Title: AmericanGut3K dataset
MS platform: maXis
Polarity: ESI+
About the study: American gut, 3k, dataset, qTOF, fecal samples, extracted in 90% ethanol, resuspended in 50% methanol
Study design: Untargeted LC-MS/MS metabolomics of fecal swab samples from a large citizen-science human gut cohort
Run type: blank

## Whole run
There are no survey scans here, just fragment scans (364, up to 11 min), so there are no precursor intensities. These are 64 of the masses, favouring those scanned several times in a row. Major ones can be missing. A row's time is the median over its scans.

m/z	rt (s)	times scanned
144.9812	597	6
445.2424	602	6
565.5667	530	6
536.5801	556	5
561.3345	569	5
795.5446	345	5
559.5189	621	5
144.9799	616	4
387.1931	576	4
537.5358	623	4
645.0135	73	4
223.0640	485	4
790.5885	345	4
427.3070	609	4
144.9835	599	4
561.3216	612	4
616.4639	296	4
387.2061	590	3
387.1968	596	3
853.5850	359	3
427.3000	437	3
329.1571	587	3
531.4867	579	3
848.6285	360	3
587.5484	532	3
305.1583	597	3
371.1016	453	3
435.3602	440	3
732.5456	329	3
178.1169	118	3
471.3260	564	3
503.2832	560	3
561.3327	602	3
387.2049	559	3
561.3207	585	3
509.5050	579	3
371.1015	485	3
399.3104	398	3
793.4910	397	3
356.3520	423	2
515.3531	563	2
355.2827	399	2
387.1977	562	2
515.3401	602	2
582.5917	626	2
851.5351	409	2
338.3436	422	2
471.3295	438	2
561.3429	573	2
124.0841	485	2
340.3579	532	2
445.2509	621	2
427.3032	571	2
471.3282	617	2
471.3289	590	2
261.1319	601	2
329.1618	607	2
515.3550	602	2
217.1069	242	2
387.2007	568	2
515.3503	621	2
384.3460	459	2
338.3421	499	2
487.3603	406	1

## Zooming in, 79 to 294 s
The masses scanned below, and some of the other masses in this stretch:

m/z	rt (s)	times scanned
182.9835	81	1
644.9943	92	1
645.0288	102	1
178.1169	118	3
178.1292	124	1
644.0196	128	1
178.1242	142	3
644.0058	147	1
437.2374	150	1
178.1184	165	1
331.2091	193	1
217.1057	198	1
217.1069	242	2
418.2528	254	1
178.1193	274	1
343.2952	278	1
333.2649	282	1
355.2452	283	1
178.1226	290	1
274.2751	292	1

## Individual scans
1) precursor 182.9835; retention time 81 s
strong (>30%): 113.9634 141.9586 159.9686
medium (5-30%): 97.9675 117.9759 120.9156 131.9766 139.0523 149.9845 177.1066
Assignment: Reads as inorganic or metal-containing ion.

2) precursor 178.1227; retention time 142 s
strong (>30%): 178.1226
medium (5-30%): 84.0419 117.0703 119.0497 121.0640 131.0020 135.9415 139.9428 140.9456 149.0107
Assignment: Best ion formula, uncertain: C11H16NO+.

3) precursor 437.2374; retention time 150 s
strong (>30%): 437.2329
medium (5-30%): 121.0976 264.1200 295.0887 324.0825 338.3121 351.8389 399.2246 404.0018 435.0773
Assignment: Best ion formula, uncertain: C18H38NaO10+. This ion alone may not settle the call.

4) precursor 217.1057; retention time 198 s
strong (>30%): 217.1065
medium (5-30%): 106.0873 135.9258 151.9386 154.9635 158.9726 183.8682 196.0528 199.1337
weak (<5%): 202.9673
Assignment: Best ion formula, uncertain: C10H17O5+. A better scan would help confirm this.

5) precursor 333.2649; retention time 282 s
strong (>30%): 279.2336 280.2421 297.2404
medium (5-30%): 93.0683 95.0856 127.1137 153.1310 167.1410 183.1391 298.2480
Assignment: Best ion formula, uncertain: C18H37O5+. A better scan would help confirm this.

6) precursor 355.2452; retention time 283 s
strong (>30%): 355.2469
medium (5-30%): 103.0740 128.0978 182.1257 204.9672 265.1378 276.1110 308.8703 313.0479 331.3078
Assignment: Best ion formula, uncertain: C18H36NaO5+. This ion alone may not settle the call.

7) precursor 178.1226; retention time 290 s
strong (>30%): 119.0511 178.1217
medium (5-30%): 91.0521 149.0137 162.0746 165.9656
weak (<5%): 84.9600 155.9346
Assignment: Ion formula C11H16NO+; adduct and structure open.

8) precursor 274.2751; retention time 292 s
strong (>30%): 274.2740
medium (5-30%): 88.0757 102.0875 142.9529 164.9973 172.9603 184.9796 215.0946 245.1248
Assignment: Best ion formula, uncertain: C16H36NO2+.

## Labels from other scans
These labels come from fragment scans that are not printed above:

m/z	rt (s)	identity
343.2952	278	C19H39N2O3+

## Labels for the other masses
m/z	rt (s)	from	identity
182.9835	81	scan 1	probably an inorganic or metal-containing ion
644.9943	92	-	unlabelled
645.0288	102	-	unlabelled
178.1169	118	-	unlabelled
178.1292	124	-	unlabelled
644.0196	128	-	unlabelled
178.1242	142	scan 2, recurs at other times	tentatively C11H16NO+ (perhaps background, or a peak's tail)
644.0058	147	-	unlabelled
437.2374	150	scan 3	tentatively C18H38NaO10+
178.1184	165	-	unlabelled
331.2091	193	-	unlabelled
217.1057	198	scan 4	tentatively C10H17O5+
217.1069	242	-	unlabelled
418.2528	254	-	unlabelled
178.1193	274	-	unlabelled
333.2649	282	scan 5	tentatively C18H37O5+
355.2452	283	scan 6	tentatively C18H36NaO5+
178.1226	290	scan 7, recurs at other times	probably C11H16NO+ (perhaps background, or a peak's tail)
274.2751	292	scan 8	tentatively C16H36NO2+